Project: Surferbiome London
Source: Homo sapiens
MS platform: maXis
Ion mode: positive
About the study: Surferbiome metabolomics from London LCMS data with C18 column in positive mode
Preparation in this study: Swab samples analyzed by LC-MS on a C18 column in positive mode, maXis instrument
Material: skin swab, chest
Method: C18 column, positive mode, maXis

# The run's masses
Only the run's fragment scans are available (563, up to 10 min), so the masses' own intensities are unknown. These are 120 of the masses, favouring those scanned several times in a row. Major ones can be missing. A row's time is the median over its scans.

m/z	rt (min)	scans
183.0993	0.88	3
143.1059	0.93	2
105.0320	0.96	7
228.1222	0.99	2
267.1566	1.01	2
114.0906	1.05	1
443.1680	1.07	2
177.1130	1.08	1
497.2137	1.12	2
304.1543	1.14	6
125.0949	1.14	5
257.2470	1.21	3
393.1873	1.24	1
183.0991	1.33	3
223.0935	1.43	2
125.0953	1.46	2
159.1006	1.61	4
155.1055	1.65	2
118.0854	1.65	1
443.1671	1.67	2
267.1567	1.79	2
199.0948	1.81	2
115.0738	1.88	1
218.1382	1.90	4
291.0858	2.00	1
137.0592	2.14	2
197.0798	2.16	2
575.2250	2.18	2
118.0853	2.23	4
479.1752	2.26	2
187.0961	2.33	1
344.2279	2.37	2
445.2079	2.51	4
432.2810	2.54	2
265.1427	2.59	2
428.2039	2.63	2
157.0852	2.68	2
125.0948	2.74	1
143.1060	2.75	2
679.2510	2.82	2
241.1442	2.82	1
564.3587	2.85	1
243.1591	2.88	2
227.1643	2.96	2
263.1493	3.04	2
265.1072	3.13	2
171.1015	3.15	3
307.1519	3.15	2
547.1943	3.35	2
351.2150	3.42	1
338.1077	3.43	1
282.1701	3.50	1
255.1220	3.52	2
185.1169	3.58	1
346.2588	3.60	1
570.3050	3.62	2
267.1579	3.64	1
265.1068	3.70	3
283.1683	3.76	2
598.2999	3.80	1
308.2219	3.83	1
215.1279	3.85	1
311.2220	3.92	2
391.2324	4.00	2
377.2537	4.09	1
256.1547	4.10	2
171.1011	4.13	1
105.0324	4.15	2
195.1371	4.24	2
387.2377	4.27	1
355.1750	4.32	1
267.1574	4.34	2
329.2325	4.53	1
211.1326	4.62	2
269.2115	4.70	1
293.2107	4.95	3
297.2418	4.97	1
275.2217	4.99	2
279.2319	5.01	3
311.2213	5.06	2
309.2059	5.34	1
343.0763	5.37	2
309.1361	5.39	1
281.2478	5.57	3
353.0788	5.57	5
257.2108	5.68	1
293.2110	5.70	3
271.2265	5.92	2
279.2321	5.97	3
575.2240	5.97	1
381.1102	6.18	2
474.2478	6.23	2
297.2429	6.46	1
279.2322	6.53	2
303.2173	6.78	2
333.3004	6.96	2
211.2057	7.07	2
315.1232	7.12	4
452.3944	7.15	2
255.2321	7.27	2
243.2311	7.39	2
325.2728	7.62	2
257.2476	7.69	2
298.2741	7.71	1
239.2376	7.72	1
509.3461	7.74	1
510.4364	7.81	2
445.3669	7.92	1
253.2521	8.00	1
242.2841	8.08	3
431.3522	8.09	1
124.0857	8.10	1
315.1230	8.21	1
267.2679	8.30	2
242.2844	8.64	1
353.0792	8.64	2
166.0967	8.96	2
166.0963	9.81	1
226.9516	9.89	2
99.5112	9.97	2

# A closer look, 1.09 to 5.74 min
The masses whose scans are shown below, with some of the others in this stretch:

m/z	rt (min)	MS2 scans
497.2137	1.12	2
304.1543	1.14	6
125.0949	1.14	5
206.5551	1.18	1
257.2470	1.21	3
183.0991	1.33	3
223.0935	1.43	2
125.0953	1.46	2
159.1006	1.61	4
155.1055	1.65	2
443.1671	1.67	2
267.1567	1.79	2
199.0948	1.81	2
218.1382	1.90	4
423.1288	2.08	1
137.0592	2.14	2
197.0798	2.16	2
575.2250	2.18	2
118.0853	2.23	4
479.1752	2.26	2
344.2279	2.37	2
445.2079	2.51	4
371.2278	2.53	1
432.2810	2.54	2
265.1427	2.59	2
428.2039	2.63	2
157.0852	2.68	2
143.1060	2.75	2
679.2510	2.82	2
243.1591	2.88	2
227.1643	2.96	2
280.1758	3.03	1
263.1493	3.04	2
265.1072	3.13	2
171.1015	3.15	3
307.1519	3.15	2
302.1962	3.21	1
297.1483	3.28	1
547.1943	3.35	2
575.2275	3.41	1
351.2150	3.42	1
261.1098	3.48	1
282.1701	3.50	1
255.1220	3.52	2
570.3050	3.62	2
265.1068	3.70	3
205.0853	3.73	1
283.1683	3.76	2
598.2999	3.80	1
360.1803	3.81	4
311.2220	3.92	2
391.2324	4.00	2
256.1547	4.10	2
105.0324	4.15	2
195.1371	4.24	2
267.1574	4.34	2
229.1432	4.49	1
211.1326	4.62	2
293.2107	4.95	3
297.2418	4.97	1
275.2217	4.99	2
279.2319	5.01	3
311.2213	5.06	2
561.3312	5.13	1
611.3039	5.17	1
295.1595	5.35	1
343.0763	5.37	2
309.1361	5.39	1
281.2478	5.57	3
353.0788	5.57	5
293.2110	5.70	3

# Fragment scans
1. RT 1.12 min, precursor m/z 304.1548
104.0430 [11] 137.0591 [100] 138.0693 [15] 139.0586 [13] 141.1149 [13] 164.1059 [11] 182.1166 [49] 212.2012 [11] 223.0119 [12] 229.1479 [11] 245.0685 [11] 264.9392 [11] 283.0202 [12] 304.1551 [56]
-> The ion is C17H22NO4+.
Fragment ions:
  m/z 137.0591 C8H9O2+
  m/z 164.1059 C10H14NO+
  m/z 182.1166 C10H16NO2+
  m/z 304.1551 precursor

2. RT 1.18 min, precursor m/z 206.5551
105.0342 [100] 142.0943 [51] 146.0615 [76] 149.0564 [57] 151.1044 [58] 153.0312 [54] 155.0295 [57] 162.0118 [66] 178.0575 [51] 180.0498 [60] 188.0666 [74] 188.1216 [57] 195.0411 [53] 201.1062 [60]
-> No annotation.

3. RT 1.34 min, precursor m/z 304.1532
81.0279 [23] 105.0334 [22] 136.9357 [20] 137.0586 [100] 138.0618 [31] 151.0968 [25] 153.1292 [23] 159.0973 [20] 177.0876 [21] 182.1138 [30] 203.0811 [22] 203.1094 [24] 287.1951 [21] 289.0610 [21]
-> Best ion formula, uncertain: C17H22NO4+. A better scan would help confirm this. Some main peaks are unassigned, so the spectrum may be mixed.

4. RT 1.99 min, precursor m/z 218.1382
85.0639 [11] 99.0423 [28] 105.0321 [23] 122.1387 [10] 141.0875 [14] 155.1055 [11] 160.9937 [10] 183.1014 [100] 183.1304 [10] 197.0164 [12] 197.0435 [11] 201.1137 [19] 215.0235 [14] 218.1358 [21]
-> The ion is C10H20NO4+.
Fragment ions:
  m/z 85.0639 C5H9O+
  m/z 105.0321 C7H5O+
  m/z 155.1055 C9H15O2+ loss of CH5NO2
  m/z 183.1014 C10H15O3+ loss of H2O + NH3
  m/z 218.1358 precursor

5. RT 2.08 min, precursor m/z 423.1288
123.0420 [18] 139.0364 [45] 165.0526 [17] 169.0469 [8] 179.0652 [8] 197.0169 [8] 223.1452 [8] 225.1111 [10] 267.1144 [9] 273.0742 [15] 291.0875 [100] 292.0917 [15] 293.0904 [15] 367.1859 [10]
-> The ion is C20H23O10+.

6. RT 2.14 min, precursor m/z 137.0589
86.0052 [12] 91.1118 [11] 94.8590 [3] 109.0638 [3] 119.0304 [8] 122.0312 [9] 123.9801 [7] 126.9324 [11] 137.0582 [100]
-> Best ion formula, uncertain: C8H9O2+. Possibly formed in the source.

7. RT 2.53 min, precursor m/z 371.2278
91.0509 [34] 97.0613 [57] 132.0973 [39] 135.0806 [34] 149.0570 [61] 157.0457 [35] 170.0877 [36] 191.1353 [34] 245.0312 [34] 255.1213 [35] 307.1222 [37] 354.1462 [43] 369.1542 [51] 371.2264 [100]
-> Best ion formula, uncertain: C16H35O9+. A better scan would help confirm this. Some main peaks are unassigned, so the spectrum may be mixed.

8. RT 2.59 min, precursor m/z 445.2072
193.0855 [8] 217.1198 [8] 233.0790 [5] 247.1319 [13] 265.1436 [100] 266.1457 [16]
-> C21H32O10, [M+H]+: O1CC2(C)CC(OC3OC(CO)C(O)C(O)C3O)CC1(C)C2(O)C=CC(C)=CC(=O)O or an isomer (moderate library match).
Fragment ions:
  m/z 193.0855 C11H13O3+
  m/z 247.1319 C15H19O3+
  m/z 265.1436 C15H21O4+

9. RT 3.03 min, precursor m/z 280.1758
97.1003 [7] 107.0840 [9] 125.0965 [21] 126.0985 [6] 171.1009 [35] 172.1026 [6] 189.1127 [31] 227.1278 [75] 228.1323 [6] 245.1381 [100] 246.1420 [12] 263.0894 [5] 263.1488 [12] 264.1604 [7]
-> C12H26NO6+; most likely C12H22O6 as [M+NH4]+. No structure assigned.
Fragment ions:
  m/z 97.1003 C7H13+
  m/z 125.0965 C8H13O+
  m/z 171.1009 C9H15O3+
  m/z 227.1278 C12H19O4+ loss of 2 H2O + NH3
  m/z 245.1381 C12H21O5+ loss of H2O + NH3
  m/z 263.1488 C12H23O6+ loss of NH3

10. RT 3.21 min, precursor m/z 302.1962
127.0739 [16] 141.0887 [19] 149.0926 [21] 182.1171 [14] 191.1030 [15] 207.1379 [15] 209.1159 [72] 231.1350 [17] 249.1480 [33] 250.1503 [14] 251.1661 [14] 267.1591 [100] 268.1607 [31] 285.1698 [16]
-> The ion is C15H28NO5+.
Fragment ions:
  m/z 127.0739 C7H11O2+
  m/z 182.1171 C10H16NO2+
  m/z 207.1379 C13H19O2+
  m/z 209.1159 C12H17O3+
  m/z 249.1480 C15H21O3+ loss of 2 H2O + NH3
  m/z 267.1591 C15H23O4+ loss of H2O + NH3
  m/z 285.1698 C15H25O5+ loss of NH3

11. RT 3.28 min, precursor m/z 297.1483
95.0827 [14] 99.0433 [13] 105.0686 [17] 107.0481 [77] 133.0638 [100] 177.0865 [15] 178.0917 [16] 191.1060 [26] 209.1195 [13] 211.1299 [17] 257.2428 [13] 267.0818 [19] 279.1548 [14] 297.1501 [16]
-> The ion is C19H21O3+.
Fragment ions:
  m/z 99.0433 C5H7O2+
  m/z 105.0686 C8H9+
  m/z 107.0481 C7H7O+
  m/z 133.0638 C9H9O+
  m/z 191.1060 C12H15O2+
  m/z 297.1501 precursor

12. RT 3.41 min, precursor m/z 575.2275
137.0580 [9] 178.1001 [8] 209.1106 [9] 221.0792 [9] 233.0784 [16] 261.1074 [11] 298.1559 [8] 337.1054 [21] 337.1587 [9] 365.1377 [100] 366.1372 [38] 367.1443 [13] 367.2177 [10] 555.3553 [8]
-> No annotation.

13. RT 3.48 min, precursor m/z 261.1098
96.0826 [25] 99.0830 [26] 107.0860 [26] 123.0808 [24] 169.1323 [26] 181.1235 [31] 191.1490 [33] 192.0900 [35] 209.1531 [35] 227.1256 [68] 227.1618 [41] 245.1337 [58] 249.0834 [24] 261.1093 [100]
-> By mass alone: 123.0808 C8H11O+, 107.0860 C8H11+.

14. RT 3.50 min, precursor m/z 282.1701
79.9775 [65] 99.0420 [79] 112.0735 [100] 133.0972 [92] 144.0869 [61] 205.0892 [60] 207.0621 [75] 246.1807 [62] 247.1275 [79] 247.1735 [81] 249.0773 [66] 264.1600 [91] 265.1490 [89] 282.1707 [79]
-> Best ion formula, uncertain: C15H24NO4+. Some main peaks are unassigned, so the spectrum may be mixed.

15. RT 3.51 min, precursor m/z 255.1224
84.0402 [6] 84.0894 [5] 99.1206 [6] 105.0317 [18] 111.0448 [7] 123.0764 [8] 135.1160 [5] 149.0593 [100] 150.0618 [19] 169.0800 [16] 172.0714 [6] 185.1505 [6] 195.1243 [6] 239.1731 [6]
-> C13H19O5+; most likely C13H18O5 as [M+H]+. No structure assigned.
Fragment ions:
  m/z 135.1160 C10H15+
  m/z 149.0593 C9H9O2+
Possible structures for C13H18O5 [M+H]+ (probability):
  2-[2-(2-hydroxyethoxy)ethoxy]ethyl benzoate, O=C(OCCOCCOCCO)c1ccccc1, p=0.29
  Monascusone A, CC(O)CC1=CC2=C(CO1)C(=O)C(C)(O)C(O)C2, p=0.05
  other, p=0.66

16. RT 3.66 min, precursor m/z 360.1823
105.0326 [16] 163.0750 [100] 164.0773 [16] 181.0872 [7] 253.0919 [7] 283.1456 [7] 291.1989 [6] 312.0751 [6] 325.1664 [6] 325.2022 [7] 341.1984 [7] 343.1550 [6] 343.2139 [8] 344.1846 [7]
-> The ion is C20H26NO5+. A better scan would help confirm this.
Fragment ions:
  m/z 105.0326 C7H5O+
  m/z 163.0750 C10H11O2+

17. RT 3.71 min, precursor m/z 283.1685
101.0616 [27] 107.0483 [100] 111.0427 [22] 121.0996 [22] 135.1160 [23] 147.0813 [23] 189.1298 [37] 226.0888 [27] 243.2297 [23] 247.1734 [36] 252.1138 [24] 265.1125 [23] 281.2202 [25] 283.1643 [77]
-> By mass alone: 135.1160 C10H15+.

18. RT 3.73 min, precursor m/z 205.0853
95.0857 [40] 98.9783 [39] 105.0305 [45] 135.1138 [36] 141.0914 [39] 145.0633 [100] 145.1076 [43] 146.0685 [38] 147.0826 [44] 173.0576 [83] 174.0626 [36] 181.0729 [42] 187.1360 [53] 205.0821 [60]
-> Neutral losses: CH4O to 173.0576, C2H4O2 to 145.0633. By mass alone: 141.0914 C8H13O2+, 95.0857 C7H11+.

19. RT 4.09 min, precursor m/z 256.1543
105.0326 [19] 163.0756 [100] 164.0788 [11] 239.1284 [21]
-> C13H22NO4+; most likely C13H18O4 as [M+NH4]+. No structure assigned. Class: Benzene and substituted derivatives.
Fragment ions:
  m/z 105.0326 C7H5O+
  m/z 163.0756 C10H11O2+
Possible structures for C13H18O4 [M+NH4]+ (probability):
  1-(1-hydroxypropan-2-yloxy)propan-2-yl benzoate, CC(CO)OCC(C)OC(=O)c1ccccc1, p=0.13
  1-(2-hydroxypropoxy)propan-2-yl benzoate, CC(O)COCC(C)OC(=O)c1ccccc1, p=0.10
  2-(2-hydroxypropoxy)propyl benzoate, CC(O)COC(C)COC(=O)c1ccccc1, p=0.08
  2-(1-hydroxypropan-2-yloxy)propyl benzoate, CC(CO)OC(C)COC(=O)c1ccccc1, p=0.05
  other, p=0.64

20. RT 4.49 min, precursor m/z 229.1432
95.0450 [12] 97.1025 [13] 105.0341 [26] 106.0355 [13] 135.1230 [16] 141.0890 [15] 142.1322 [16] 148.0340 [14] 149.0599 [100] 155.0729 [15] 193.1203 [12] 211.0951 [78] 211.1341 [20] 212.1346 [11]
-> Best ion formula, uncertain: C12H21O4+. Some main peaks are unassigned, so the spectrum may be mixed.

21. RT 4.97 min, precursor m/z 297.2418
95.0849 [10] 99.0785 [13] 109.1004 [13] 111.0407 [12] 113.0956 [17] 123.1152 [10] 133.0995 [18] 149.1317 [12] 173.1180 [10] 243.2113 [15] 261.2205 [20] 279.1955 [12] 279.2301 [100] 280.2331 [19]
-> The ion is C18H33O3+.
Fragment ions:
  m/z 95.0849 C7H11+
  m/z 109.1004 C8H13+
  m/z 113.0956 C7H13O+
  m/z 149.1317 C11H17+
  m/z 261.2205 C18H29O+ loss of 2 H2O
  m/z 279.2301 C18H31O2+ loss of H2O

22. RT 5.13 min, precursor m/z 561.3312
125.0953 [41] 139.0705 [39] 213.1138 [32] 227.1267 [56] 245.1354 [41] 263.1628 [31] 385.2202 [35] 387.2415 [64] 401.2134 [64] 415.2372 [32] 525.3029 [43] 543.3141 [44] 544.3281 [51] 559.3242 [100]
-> Best ion formula, uncertain: C28H49O11+. A better scan would help confirm this.

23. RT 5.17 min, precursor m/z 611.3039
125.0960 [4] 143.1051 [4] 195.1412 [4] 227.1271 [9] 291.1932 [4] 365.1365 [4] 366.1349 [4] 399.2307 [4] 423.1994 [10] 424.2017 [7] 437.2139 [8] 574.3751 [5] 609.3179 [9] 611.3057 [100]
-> The ion is C29H48NaO12+. Another ion of the same compound would help confirm this.

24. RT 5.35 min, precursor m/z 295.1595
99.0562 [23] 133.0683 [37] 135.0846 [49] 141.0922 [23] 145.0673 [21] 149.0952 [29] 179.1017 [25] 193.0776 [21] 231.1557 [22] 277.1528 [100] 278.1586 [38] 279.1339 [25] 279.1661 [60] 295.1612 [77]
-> No confident match or formula.

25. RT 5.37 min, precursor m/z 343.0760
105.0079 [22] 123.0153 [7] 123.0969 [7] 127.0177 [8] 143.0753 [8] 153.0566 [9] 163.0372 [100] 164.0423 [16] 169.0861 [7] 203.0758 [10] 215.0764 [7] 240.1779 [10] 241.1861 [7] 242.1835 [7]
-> Unassigned.

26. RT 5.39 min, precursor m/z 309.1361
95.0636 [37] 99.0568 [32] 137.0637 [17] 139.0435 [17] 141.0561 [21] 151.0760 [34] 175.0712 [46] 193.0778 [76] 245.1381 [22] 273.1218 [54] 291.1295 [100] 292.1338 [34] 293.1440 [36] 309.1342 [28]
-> No confident match or formula.

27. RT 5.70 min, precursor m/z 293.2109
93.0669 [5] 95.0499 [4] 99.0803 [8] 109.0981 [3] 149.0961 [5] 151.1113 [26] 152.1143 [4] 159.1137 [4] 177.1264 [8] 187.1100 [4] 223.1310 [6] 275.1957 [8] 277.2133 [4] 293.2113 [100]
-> The ion is C18H29O3+.
Fragment ions:
  m/z 99.0803 C6H11O+
  m/z 149.0961 C10H13O+
  m/z 151.1113 C10H15O+
  m/z 177.1264 C12H17O+
  m/z 223.1310 C13H19O3+ loss of C5H10
  m/z 293.2113 precursor

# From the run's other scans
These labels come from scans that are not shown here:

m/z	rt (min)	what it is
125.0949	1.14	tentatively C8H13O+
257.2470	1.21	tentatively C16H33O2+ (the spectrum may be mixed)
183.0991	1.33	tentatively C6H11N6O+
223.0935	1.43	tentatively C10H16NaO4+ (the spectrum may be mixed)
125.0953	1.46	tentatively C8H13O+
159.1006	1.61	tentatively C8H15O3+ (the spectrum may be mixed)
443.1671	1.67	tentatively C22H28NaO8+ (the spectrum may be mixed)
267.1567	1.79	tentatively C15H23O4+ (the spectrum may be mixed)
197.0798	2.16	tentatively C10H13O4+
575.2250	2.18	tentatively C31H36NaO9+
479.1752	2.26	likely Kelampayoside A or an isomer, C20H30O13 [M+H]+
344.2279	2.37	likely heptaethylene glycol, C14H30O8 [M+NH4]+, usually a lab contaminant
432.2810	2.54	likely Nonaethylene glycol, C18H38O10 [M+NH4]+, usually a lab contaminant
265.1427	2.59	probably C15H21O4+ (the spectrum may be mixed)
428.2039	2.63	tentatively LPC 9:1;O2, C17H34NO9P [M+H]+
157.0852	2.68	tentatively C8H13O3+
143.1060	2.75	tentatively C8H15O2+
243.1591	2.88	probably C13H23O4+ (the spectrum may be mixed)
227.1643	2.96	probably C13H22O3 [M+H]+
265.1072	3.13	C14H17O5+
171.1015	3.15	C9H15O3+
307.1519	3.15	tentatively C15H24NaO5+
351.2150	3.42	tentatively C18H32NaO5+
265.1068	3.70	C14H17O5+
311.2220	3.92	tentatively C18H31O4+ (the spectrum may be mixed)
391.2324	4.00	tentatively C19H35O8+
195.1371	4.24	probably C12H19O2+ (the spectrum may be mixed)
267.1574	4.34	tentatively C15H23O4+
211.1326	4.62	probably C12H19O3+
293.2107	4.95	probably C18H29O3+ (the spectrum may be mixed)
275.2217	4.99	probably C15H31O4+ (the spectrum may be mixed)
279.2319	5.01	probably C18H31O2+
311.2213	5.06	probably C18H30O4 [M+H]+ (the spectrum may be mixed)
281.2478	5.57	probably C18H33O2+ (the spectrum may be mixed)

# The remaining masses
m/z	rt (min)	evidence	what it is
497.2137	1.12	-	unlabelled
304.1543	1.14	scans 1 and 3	C17H22NO4+
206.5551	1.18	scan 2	unlabelled
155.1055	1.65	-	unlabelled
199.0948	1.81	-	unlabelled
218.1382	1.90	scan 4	C10H20NO4+
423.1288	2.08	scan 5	probably C20H23O10+
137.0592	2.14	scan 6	tentatively C8H9O2+
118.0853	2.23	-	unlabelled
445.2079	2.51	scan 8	tentatively CC(C=CC1(O)C2(C)COC1(C)CC(OC1OC(CO)C(O)C(O)C1O)C2)=CC(=O)O or an isomer, C21H32O10 [M+H]+
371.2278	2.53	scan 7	tentatively C16H35O9+ (the spectrum may be mixed)
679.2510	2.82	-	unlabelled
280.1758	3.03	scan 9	probably C12H22O6 [M+NH4]+
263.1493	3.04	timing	probably [M+H]+ of the molecule that gives 280.1758 (C12H22O6)
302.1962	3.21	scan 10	C15H28NO5+
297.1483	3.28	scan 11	C19H21O3+
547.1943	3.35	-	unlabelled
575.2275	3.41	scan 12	unlabelled
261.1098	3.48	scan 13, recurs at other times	unlabelled (perhaps background, or a peak's tail)
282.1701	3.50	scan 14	tentatively C15H24NO4+ (the spectrum may be mixed)
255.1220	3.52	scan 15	probably C13H18O5 [M+H]+
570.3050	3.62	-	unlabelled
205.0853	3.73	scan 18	unlabelled
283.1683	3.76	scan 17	unlabelled
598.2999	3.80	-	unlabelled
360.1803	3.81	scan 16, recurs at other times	probably C20H26NO5+ (perhaps background, or a peak's tail)
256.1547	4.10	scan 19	probably C13H18O4 [M+NH4]+
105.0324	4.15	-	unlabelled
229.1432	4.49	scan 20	tentatively C12H21O4+ (the spectrum may be mixed)
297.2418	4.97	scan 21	C18H33O3+
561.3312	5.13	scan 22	tentatively C28H49O11+
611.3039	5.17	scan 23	probably C29H48NaO12+
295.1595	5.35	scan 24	unlabelled
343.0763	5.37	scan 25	unlabelled
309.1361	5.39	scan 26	unlabelled
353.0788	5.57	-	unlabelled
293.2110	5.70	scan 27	C18H29O3+

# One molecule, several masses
- At 3.03 min, 2 masses probably come from one molecule, C12H22O6: 280.1758 [M+NH4]+ and 263.1493 [M+H]+.